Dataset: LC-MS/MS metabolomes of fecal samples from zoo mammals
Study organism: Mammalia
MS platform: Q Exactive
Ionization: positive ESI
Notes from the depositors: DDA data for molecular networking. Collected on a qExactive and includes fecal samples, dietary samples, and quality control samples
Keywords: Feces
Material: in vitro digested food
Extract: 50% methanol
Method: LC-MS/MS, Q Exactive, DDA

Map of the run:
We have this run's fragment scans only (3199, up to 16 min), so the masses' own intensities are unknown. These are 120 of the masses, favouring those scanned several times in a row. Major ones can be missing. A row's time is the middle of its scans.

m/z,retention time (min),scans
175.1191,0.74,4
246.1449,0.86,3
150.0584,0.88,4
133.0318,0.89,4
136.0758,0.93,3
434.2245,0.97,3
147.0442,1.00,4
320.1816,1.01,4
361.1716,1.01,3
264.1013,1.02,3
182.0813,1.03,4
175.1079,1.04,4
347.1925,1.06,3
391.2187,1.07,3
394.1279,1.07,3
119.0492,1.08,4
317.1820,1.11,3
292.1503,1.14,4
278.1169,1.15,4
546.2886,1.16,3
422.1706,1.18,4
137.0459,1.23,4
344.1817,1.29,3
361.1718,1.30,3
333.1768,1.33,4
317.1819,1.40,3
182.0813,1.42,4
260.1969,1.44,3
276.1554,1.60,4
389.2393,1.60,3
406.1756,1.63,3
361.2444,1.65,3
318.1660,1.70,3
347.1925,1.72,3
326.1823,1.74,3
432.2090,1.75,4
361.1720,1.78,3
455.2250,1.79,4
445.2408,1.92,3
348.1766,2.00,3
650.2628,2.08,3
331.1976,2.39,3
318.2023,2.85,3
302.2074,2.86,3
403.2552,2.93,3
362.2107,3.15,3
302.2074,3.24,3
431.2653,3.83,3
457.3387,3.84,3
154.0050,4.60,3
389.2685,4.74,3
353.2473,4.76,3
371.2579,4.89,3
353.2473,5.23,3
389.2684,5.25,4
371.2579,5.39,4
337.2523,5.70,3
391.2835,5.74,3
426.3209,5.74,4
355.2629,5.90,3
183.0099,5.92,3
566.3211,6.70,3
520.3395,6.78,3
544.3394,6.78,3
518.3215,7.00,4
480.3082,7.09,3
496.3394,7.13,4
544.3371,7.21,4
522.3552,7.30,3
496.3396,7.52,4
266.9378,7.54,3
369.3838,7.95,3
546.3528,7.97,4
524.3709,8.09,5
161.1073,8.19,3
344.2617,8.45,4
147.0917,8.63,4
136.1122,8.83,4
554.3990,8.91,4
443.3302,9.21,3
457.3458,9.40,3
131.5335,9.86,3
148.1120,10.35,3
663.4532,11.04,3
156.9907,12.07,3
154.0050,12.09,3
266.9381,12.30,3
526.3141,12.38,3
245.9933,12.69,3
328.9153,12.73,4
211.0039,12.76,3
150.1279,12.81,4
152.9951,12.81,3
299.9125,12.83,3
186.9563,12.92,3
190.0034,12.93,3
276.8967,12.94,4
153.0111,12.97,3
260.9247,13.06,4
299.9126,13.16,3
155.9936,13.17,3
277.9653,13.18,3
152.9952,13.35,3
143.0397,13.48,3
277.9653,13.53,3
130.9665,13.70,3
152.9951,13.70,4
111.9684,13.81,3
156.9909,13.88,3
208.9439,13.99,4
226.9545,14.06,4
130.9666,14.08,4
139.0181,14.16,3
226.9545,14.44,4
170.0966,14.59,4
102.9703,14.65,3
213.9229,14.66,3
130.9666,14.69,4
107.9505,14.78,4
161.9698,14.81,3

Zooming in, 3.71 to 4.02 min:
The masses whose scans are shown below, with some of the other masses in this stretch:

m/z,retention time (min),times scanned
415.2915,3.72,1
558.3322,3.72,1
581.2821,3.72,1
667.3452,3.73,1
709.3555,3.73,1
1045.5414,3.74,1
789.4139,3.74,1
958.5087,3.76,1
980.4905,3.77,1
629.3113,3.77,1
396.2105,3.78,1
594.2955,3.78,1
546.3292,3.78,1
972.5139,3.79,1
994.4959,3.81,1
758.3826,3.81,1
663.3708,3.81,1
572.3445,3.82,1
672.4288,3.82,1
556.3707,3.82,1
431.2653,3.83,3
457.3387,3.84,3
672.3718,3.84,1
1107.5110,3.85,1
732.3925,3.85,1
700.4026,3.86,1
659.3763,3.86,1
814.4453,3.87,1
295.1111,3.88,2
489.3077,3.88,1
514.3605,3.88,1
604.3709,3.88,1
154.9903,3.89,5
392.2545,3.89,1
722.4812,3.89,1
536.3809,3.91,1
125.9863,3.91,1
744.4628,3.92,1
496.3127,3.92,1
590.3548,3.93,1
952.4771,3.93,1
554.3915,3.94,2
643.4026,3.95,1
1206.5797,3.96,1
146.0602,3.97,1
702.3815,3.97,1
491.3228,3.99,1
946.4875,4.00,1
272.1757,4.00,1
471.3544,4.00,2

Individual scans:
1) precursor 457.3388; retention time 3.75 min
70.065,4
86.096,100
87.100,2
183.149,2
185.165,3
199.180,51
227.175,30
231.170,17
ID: Composition C23H45N4O5+; not identified further. Estimated probability 1.00.
Fragment ions: 70.065 C4H8N+; 86.096 C5H12N+; 199.180 C11H23N2O+; 227.175 C12H23N2O2+; 231.170 C11H23N2O3+

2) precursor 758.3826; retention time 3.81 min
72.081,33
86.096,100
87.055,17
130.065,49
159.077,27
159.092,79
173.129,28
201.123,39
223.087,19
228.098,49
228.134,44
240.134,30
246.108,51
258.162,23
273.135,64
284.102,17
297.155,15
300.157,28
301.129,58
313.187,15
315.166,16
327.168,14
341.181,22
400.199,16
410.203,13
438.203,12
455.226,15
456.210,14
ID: Ion C35H52N9O10+, likely [M+H]+ of C35H51N9O10; structure open. Estimated probability 0.92. Likely class: Carboxylic acids and derivatives.
Fragment ions: 72.081 C4H10N+; 86.096 C5H12N+; 87.055 C3H7N2O+; 130.065 C9H8N+; 159.077 C6H11N2O3+; 159.092 C10H11N2+; 173.129 C8H17N2O2+; 201.123 C9H17N2O3+; 223.087 C14H11N2O+; 228.098 C9H14N3O4+; 228.134 C10H18N3O3+; 240.134 C11H18N3O3+; 246.108 C9H16N3O5+; 273.135 C14H17N4O2+; 284.102 C15H14N3O3+; 300.157 C14H18N7O+; 315.166 C13H23N4O5+; 327.168 C15H19N8O+; 438.203 C24H28N3O5+; 455.226 C19H31N6O7+; 456.210 C20H26N9O4+

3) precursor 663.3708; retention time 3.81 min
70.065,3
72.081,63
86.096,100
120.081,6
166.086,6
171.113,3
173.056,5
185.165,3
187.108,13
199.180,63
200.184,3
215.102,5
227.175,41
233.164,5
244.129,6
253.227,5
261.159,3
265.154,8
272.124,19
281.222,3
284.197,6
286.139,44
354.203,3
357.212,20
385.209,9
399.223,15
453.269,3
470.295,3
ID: Ion C32H51N6O9+, likely [M+H]+ of C32H50N6O9; structure open. Estimated probability 0.98.
Fragment ions: 72.081 C4H10N+; 86.096 C5H12N+; 120.081 C8H10N+; 166.086 C9H12NO2+; 173.056 C6H9N2O4+; 187.108 C8H15N2O3+; 199.180 C11H23N2O+; 215.102 C9H15N2O4+; 227.175 C12H23N2O2+; 233.164 C14H21N2O+; 244.129 C10H18N3O4+; 253.227 C15H29N2O+; 265.154 C14H21N2O3+; 272.124 C11H18N3O5+; 284.197 C14H26N3O3+; 286.139 C12H20N3O5+; 399.223 C18H31N4O6+

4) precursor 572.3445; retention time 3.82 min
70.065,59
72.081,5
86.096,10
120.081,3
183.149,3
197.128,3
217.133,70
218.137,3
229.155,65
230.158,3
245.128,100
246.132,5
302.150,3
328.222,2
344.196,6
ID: Ion C30H46N5O6+, likely [M+H]+ of C30H45N5O6; structure open. Estimated probability 0.99.
Fragment ions: 70.065 C4H8N+; 72.081 C4H10N+; 86.096 C5H12N+; 217.133 C13H17N2O+; 229.155 C11H21N2O3+; 245.128 C14H17N2O2+; 344.196 C19H26N3O3+
Possible structures for C30H45N5O6 [M+H]+ (probability): CCC(C)C(NC(=O)C1CCCN1C(=O)C(NC(=O)C(Cc1ccccc1)NC(=O)C1CCCN1)C(C)C)C(=O)O (in silico), p=0.15; not listed, p=0.85

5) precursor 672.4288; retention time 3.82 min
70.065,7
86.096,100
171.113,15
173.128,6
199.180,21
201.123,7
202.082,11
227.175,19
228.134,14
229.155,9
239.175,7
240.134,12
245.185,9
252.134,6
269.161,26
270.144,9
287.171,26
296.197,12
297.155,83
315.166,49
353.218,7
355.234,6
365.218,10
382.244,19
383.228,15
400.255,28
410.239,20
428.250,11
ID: Ion C31H58N7O9+, likely [M+H]+ of C31H57N7O9; structure open. Estimated probability 0.99. Likely class: Carboxylic acids and derivatives.
Fragment ions: 70.065 C4H8N+; 86.096 C5H12N+; 171.113 C8H15N2O2+; 173.128 C8H17N2O2+; 199.180 C11H23N2O+; 201.123 C9H17N2O3+; 202.082 C7H12N3O4+; 227.175 C12H23N2O2+; 228.134 C10H18N3O3+; 229.155 C11H21N2O3+; 239.175 C13H23N2O2+; 240.134 C11H18N3O3+; 245.185 C12H25N2O3+; 252.134 C12H18N3O3+; 269.161 C12H21N4O3+; 270.144 C12H20N3O4+; 287.171 C12H23N4O4+; 296.197 C15H26N3O3+; 297.155 C13H21N4O4+; 353.218 C17H29N4O4+; 428.250 C19H34N5O6+

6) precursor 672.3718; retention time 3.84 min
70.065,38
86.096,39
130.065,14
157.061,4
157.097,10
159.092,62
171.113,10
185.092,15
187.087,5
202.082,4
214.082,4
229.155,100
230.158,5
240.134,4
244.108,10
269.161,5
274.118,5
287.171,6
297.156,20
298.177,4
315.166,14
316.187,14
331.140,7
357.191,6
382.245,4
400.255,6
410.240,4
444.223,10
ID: Ion C33H50N7O8+, likely [M+H]+ of C33H49N7O8; structure open. Estimated probability 0.80.
Fragment ions: 70.065 C4H8N+; 86.096 C5H12N+; 130.065 C9H8N+; 157.097 C7H13N2O2+; 159.092 C10H11N2+; 171.113 C8H15N2O2+; 185.092 C8H13N2O3+; 187.087 C11H11N2O+; 202.082 C7H12N3O4+; 229.155 C11H21N2O3+; 240.134 C11H18N3O3+; 244.108 C13H14N3O2+; 269.161 C12H21N4O3+; 287.171 C12H23N4O4+; 297.156 C13H21N4O4+; 315.166 C13H23N4O5+; 316.187 C14H26N3O5+; 400.255 C18H34N5O5+; 410.240 C19H32N5O5+; 444.223 C22H30N5O5+
Possible structures for C33H49N7O8 [M+H]+ (probability): CCC(C)C(N)C(=O)NCC(=O)NC(Cc1c[nH]c2ccccc12)C(=O)NC(CO)C(=O)N1CCCC1C(=O)NC(CC(C)C)C(=O)O (in silico), p=0.11; CC(C)CC(NC(=O)C1CCCN1C(=O)C(C)NC(=O)C(NC(=O)C(CO)NC(=O)C(N)Cc1c[nH]c2ccccc12)C(C)C)C(=O)O (in silico), p=0.03; not listed, p=0.86

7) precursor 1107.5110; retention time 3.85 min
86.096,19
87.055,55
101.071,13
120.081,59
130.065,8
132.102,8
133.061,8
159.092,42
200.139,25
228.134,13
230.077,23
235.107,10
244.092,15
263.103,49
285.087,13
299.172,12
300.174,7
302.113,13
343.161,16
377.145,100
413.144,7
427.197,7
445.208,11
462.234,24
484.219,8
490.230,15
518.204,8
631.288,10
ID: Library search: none. No formula scored well. Low-mass fragments fit 159.092 C10H11N2+, 132.102 C6H14NO2+, 130.065 C9H8N+, 120.081 C8H10N+, 101.071 C4H9N2O+, 87.055 C3H7N2O+, 86.096 C5H12N+. Often a marker: 159.092 (tryptophan immonium), 120.081 (phenylalanine immonium), 86.096 (leucine or isoleucine immonium); isomers are possible.

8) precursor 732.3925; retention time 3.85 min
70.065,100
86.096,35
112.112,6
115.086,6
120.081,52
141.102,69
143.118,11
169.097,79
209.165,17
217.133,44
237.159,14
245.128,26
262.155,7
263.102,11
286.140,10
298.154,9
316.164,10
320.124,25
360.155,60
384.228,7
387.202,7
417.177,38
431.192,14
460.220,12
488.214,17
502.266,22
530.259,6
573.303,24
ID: Tentatively CCC(C)C(NC(=O)CNC(=O)C(CC(=O)O)NC(=O)C(Cc1ccccc1)NC(=O)C1CCCN1C(=O)C(C)N)C(=O)NC(CC(C)C)C(=O)O or a related isomer (C35H53N7O10, [M+H]+). Estimated probability 0.52. Likely class: Polypeptides.
Fragment ions: 70.065 C4H8N+; 86.096 C5H12N+; 112.112 C7H14N+; 115.086 C5H11N2O+; 120.081 C8H10N+; 141.102 C7H13N2O+; 143.118 C7H15N2O+; 169.097 C8H13N2O2+; 209.165 C12H21N2O+; 217.133 C13H17N2O+; 237.159 C13H21N2O2+; 245.128 C14H17N2O2+; 262.155 C14H20N3O2+; 263.102 C13H15N2O4+; 286.140 C12H20N3O5+; 298.154 C17H20N3O2+; 320.124 C15H18N3O5+; 360.155 C18H22N3O5+; 384.228 C22H30N3O3+; 488.214 C23H30N5O7+; 530.259 C26H36N5O7+; 573.303 C28H41N6O7+ (loss of C7H13NO3)
Possible structures for C35H53N7O10 [M+H]+ (probability): CCC(C)C(NC(=O)CNC(=O)C(CC(=O)O)NC(=O)C(Cc1ccccc1)NC(=O)C1CCCN1C(=O)C(C)N)C(=O)NC(CC(C)C)C(=O)O, p=0.23; not listed, p=0.77

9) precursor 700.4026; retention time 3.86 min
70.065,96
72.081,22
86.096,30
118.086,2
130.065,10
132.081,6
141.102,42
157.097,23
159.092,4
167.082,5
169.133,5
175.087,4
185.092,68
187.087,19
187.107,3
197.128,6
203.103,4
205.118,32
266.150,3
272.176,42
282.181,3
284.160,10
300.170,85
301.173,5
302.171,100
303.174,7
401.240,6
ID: Ion C35H54N7O8+, likely [M+H]+ of C35H53N7O8; structure open. Estimated probability 0.99. Likely class: Polypeptides.
Fragment ions: 70.065 C4H8N+; 72.081 C4H10N+; 86.096 C5H12N+; 130.065 C9H8N+; 132.081 C9H10N+; 141.102 C7H13N2O+; 157.097 C7H13N2O2+; 167.082 C8H11N2O2+; 169.133 C9H17N2O+; 185.092 C8H13N2O3+; 187.087 C11H11N2O+; 197.128 C10H17N2O2+; 205.118 C8H17N2O4+; 272.176 C16H22N3O+; 284.160 C13H22N3O4+; 300.170 C17H22N3O2+; 302.171 C13H24N3O5+; 401.240 C18H33N4O6+

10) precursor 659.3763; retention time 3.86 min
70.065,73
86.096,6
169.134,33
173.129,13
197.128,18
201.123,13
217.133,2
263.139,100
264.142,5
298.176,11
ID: Best ion formula, uncertain: C33H51N6O8+. This ion alone may not settle the call. Estimated probability 0.64.
Fragment ions: 70.065 C4H8N+; 86.096 C5H12N+; 169.134 C9H17N2O+; 173.129 C8H17N2O2+; 197.128 C10H17N2O2+; 201.123 C9H17N2O3+; 263.139 C14H19N2O3+; 298.176 C14H24N3O4+

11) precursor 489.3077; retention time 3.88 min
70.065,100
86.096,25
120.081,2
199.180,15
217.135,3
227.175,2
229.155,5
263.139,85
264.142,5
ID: Composition C26H41N4O5+; not identified further. Estimated probability 0.97. Likely class: Polypeptides.
Fragment ions: 70.065 C4H8N+; 86.096 C5H12N+; 199.180 C11H23N2O+; 229.155 C11H21N2O3+; 263.139 C14H19N2O3+

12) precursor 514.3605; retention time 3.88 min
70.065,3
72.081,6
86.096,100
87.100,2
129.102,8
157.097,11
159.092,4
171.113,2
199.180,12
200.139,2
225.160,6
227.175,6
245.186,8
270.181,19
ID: Composition C25H48N5O6+; not identified further. Estimated probability 1.00.
Fragment ions: 72.081 C4H10N+; 86.096 C5H12N+; 129.102 C6H13N2O+; 157.097 C7H13N2O2+; 159.092 C10H11N2+; 199.180 C11H23N2O+; 225.160 C12H21N2O2+; 227.175 C12H23N2O2+; 245.186 C12H25N2O3+; 270.181 C13H24N3O3+

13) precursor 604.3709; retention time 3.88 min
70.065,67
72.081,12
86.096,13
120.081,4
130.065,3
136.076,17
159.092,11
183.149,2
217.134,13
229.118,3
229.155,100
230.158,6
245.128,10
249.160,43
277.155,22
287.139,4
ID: Tentatively CCC(C)C(NC(=O)C(N)Cc1ccc(O)cc1)C(=O)NC(C(=O)N1CCCC1C(=O)NC(CC(C)C)C(=O)O)C(C)C or a related isomer (C31H49N5O7, [M+H]+). Estimated probability 0.52. Likely class: Polypeptides.
Fragment ions: 70.065 C4H8N+; 72.081 C4H10N+; 86.096 C5H12N+; 120.081 C8H10N+; 136.076 C8H10NO+; 159.092 C10H11N2+; 217.134 C13H17N2O+; 229.155 C11H21N2O3+; 245.128 C14H17N2O2+; 249.160 C14H21N2O2+; 277.155 C15H21N2O3+; 287.139 C16H19N2O3+
Possible structures for C31H49N5O7 [M+H]+ (probability): CCC(C)C(NC(=O)C(N)Cc1ccc(O)cc1)C(=O)NC(C(=O)N1CCCC1C(=O)NC(CC(C)C)C(=O)O)C(C)C, p=0.10; not listed, p=0.90

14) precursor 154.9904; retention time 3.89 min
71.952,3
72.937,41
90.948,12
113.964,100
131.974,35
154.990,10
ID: Reads as inorganic or metal-containing ion. Estimated probability 0.80.

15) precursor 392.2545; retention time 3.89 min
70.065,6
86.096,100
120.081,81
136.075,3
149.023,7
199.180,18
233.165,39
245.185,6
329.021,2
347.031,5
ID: Tentatively Leu-Leu-Phe, CC(C)CC(N)C(=O)NC(CC(C)C)C(=O)NC(Cc1ccccc1)C(=O)O or a related isomer (C21H33N3O4, [M+H]+). Estimated probability 0.52. Likely class: Polypeptides.
Fragment ions: 70.065 C4H8N+; 86.096 C5H12N+; 120.081 C8H10N+; 149.023 C8H5O3+; 199.180 C11H23N2O+ (loss of C10H11NO3); 233.165 C14H21N2O+ (loss of C7H13NO3); 245.185 C12H25N2O3+ (loss of C9H9NO)
Possible structures for C21H33N3O4 [M+H]+ (probability): Leu-Leu-Phe, CC(C)CC(N)C(=O)NC(CC(C)C)C(=O)NC(Cc1ccccc1)C(=O)O, p=0.21; Ile-Leu-Phe, CCC(C)C(N)C(=O)NC(CC(C)C)C(=O)NC(Cc1ccccc1)C(=O)O, p=0.05; Leu-Ile-Phe, CCC(C)C(NC(=O)C(N)CC(C)C)C(=O)NC(Cc1ccccc1)C(=O)O, p=0.05; Ile-Ile-Phe, CCC(C)C(N)C(=O)NC(C(=O)NC(Cc1ccccc1)C(=O)O)C(C)CC, p=0.04; not listed, p=0.65

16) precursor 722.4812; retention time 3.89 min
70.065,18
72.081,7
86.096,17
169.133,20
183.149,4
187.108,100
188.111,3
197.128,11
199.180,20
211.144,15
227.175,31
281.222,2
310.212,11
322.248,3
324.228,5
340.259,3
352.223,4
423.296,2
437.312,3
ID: Best ion formula, uncertain: C36H64N7O8+. Estimated probability 0.70.
Fragment ions: 70.065 C4H8N+; 72.081 C4H10N+; 86.096 C5H12N+; 169.133 C9H17N2O+; 187.108 C8H15N2O3+; 197.128 C10H17N2O2+; 199.180 C11H23N2O+; 211.144 C11H19N2O2+; 227.175 C12H23N2O2+; 310.212 C16H28N3O3+; 324.228 C17H30N3O3+; 352.223 C18H30N3O4+

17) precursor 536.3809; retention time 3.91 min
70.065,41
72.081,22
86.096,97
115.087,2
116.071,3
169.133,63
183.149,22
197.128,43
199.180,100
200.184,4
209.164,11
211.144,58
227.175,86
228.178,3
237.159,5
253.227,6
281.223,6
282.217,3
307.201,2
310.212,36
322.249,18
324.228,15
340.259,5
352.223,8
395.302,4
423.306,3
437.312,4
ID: Best ion formula, uncertain: C28H50N5O5+. Estimated probability 0.84. Likely class: Carboxylic acids and derivatives.
Fragment ions: 70.065 C4H8N+; 72.081 C4H10N+; 86.096 C5H12N+; 169.133 C9H17N2O+; 183.149 C10H19N2O+; 197.128 C10H17N2O2+; 199.180 C11H23N2O+; 209.164 C12H21N2O+; 211.144 C11H19N2O2+; 227.175 C12H23N2O2+; 237.159 C13H21N2O2+; 253.227 C15H29N2O+; 281.223 C16H29N2O2+; 310.212 C16H28N3O3+; 322.249 C18H32N3O2+; 324.228 C17H30N3O3+; 340.259 C18H34N3O3+ (loss of C10H16N2O2); 352.223 C18H30N3O4+ (loss of C10H20N2O); 437.312 C23H41N4O4+ (loss of C5H9NO)

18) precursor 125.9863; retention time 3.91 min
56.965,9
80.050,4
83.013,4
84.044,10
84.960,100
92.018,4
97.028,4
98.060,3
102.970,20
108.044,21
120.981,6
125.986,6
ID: Likely calcium adduct ion: CaC3H4NO2+. Estimated probability 0.65.

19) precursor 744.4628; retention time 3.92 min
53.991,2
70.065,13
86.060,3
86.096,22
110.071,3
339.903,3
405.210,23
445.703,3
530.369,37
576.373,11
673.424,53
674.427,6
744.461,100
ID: Best ion formula, uncertain: C36H63N7NaO8+. Estimated probability 0.54.
Fragment ions: 70.065 C4H8N+; 86.060 C4H8NO+; 86.096 C5H12N+; 110.071 C5H8N3+; 673.424 C33H58N6NaO7+ (loss of C3H5NO); 744.461 C36H63N7NaO8+ precursor

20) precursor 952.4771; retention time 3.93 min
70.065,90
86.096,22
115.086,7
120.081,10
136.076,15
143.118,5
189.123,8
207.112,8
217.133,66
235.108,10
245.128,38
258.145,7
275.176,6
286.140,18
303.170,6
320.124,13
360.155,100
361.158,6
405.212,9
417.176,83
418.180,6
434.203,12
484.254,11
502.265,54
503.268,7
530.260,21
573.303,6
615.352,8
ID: Ion C46H66N9O13+, likely [M+H]+ of C46H65N9O13; structure open. Estimated probability 0.86.
Fragment ions: 70.065 C4H8N+; 86.096 C5H12N+; 115.086 C5H11N2O+; 120.081 C8H10N+; 136.076 C8H10NO+; 143.118 C7H15N2O+; 189.123 C8H17N2O3+; 207.112 C11H15N2O2+; 217.133 C13H17N2O+; 235.108 C12H15N2O3+; 245.128 C14H17N2O2+; 275.176 C16H23N2O2+; 286.140 C12H20N3O5+; 303.170 C17H23N2O3+; 320.124 C15H18N3O5+; 360.155 C18H22N3O5+; 405.212 C19H33O9+

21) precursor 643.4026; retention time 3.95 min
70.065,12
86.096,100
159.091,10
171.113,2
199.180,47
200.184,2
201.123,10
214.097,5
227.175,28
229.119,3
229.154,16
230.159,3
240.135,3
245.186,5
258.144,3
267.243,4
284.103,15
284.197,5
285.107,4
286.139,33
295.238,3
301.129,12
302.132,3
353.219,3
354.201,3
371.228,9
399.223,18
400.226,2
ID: Ion C30H55N6O9+, likely [M+H]+ of C30H54N6O9; structure open. Estimated probability 0.80. Likely class: Carboxylic acids and derivatives.
Fragment ions: 70.065 C4H8N+; 86.096 C5H12N+; 159.091 C10H11N2+; 199.180 C11H23N2O+; 201.123 C9H17N2O3+; 214.097 C12H12N3O+; 227.175 C12H23N2O2+; 229.154 C11H21N2O3+; 245.186 C12H25N2O3+; 284.103 C15H14N3O3+; 284.197 C14H26N3O3+; 286.139 C12H20N3O5+; 301.129 C15H17N4O3+; 399.223 C18H31N4O6+
Possible structures for C30H54N6O9 [M+H]+ (probability): CCC(C)C(N)C(=O)NC(CC(=O)O)C(=O)NCC(=O)NC(CC(C)C)C(=O)NC(C(=O)NC(C(=O)O)C(C)CC)C(C)CC (in silico), p=0.11; not listed, p=0.89

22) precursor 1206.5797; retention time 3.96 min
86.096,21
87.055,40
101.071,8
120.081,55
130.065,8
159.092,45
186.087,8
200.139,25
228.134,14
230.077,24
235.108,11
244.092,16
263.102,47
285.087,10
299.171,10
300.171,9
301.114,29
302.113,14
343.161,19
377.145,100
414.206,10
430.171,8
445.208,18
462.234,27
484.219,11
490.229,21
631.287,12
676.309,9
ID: Best ion formula, uncertain: C56H80N13O17+. Estimated probability 0.68.
Fragment ions: 86.096 C5H12N+; 87.055 C3H7N2O+; 101.071 C4H9N2O+; 120.081 C8H10N+; 130.065 C9H8N+; 159.092 C10H11N2+; 186.087 C7H12N3O3+; 200.139 C9H18N3O2+; 228.134 C10H18N3O3+; 230.077 C8H12N3O5+; 235.108 C12H15N2O3+; 244.092 C9H14N3O5+; 263.102 C13H15N2O4+; 285.087 C15H13N2O4+; 299.171 C13H23N4O4+; 300.171 C17H22N3O2+; 302.113 C15H16N3O4+; 343.161 C14H23N4O6+

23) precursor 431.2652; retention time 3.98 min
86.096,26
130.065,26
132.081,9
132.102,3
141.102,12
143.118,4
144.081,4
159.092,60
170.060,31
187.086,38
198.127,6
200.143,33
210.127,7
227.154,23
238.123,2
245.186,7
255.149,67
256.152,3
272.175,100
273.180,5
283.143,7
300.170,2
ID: Tentatively CCC(C)C(NC(=O)C(N)Cc1c[nH]c2ccccc12)C(=O)NC(CC(C)C)C(=O)O or a related isomer (C23H34N4O4, [M+H]+). Estimated probability 0.53.
Fragment ions: 86.096 C5H12N+; 130.065 C9H8N+; 132.081 C9H10N+; 141.102 C7H13N2O+; 143.118 C7H15N2O+; 144.081 C10H10N+; 159.092 C10H11N2+; 170.060 C11H8NO+; 187.086 C11H11N2O+; 198.127 C14H16N+; 200.143 C14H18N+; 210.127 C15H16N+; 227.154 C15H19N2+; 245.186 C12H25N2O3+ (loss of C11H10N2O); 255.149 C16H19N2O+ (loss of C7H16N2O3); 272.175 C16H22N3O+ (loss of C7H13NO3); 283.143 C17H19N2O2+ (loss of C6H16N2O2)
Possible structures for C23H34N4O4 [M+H]+ (probability): CCC(C)C(NC(=O)C(N)Cc1c[nH]c2ccccc12)C(=O)NC(CC(C)C)C(=O)O, p=0.13; CCC(C)C(NC(=O)C(CC(C)C)NC(=O)C(N)Cc1c[nH]c2ccccc12)C(=O)O, p=0.11; CCC(C)C(NC(=O)C(NC(=O)C(N)Cc1c[nH]c2ccccc12)C(C)CC)C(=O)O, p=0.09; CC(C)CC(NC(=O)C(CC(C)C)NC(=O)C(N)Cc1c[nH]c2ccccc12)C(=O)O, p=0.09; not listed, p=0.58

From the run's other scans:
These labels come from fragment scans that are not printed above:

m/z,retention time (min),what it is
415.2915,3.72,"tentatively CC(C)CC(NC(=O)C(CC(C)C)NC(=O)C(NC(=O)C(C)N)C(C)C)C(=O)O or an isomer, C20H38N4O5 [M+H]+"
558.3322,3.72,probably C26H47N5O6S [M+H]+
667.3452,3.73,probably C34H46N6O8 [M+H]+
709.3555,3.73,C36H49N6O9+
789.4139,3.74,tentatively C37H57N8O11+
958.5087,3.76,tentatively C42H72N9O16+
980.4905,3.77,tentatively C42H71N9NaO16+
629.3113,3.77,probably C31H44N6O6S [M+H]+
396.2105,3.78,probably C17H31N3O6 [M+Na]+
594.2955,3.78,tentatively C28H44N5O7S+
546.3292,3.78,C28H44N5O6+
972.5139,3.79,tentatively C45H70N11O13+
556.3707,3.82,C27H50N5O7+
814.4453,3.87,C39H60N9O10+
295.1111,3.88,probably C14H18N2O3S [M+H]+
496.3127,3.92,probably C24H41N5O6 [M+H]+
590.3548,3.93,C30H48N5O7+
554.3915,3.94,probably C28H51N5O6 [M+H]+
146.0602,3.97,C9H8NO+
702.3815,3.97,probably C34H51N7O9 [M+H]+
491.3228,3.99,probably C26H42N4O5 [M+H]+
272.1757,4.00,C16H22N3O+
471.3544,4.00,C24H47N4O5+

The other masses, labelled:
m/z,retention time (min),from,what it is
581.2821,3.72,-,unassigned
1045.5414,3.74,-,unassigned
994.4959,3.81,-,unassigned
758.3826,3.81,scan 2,probably C35H51N9O10 [M+H]+
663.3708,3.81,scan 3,probably C32H50N6O9 [M+H]+
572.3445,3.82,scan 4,probably C30H45N5O6 [M+H]+
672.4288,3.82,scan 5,probably C31H57N7O9 [M+H]+
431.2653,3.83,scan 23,"tentatively CCC(C)C(NC(=O)C(N)Cc1c[nH]c2ccccc12)C(=O)NC(CC(C)C)C(=O)O or an isomer, C23H34N4O4 [M+H]+"
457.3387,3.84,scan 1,C23H45N4O5+
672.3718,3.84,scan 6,probably C33H49N7O8 [M+H]+
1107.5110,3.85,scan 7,unassigned
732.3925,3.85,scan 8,"tentatively CCC(C)C(NC(=O)CNC(=O)C(CC(=O)O)NC(=O)C(Cc1ccccc1)NC(=O)C1CCCN1C(=O)C(C)N)C(=O)NC(CC(C)C)C(=O)O or an isomer, C35H53N7O10 [M+H]+"
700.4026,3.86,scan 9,probably C35H53N7O8 [M+H]+
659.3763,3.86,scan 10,tentatively C33H51N6O8+
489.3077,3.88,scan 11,C26H41N4O5+
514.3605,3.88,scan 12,C25H48N5O6+
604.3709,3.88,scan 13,"tentatively CCC(C)C(NC(=O)C(N)Cc1ccc(O)cc1)C(=O)NC(C(=O)N1CCCC1C(=O)NC(CC(C)C)C(=O)O)C(C)C or an isomer, C31H49N5O7 [M+H]+"
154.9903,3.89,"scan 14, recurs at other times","probably an inorganic or metal-containing ion (perhaps background, or a peak's tail)"
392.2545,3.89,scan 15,"tentatively Leu-Leu-Phe or an isomer, C21H33N3O4 [M+H]+"
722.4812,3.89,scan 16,tentatively C36H64N7O8+
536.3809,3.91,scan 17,tentatively C28H50N5O5+
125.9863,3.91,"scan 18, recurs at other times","probably a calcium adduct ion (perhaps background, or a peak's tail)"
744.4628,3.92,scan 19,tentatively C36H63N7NaO8+
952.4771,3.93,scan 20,probably C46H65N9O13 [M+H]+
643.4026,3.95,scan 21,probably C30H54N6O9 [M+H]+
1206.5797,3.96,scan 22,tentatively C56H80N13O17+
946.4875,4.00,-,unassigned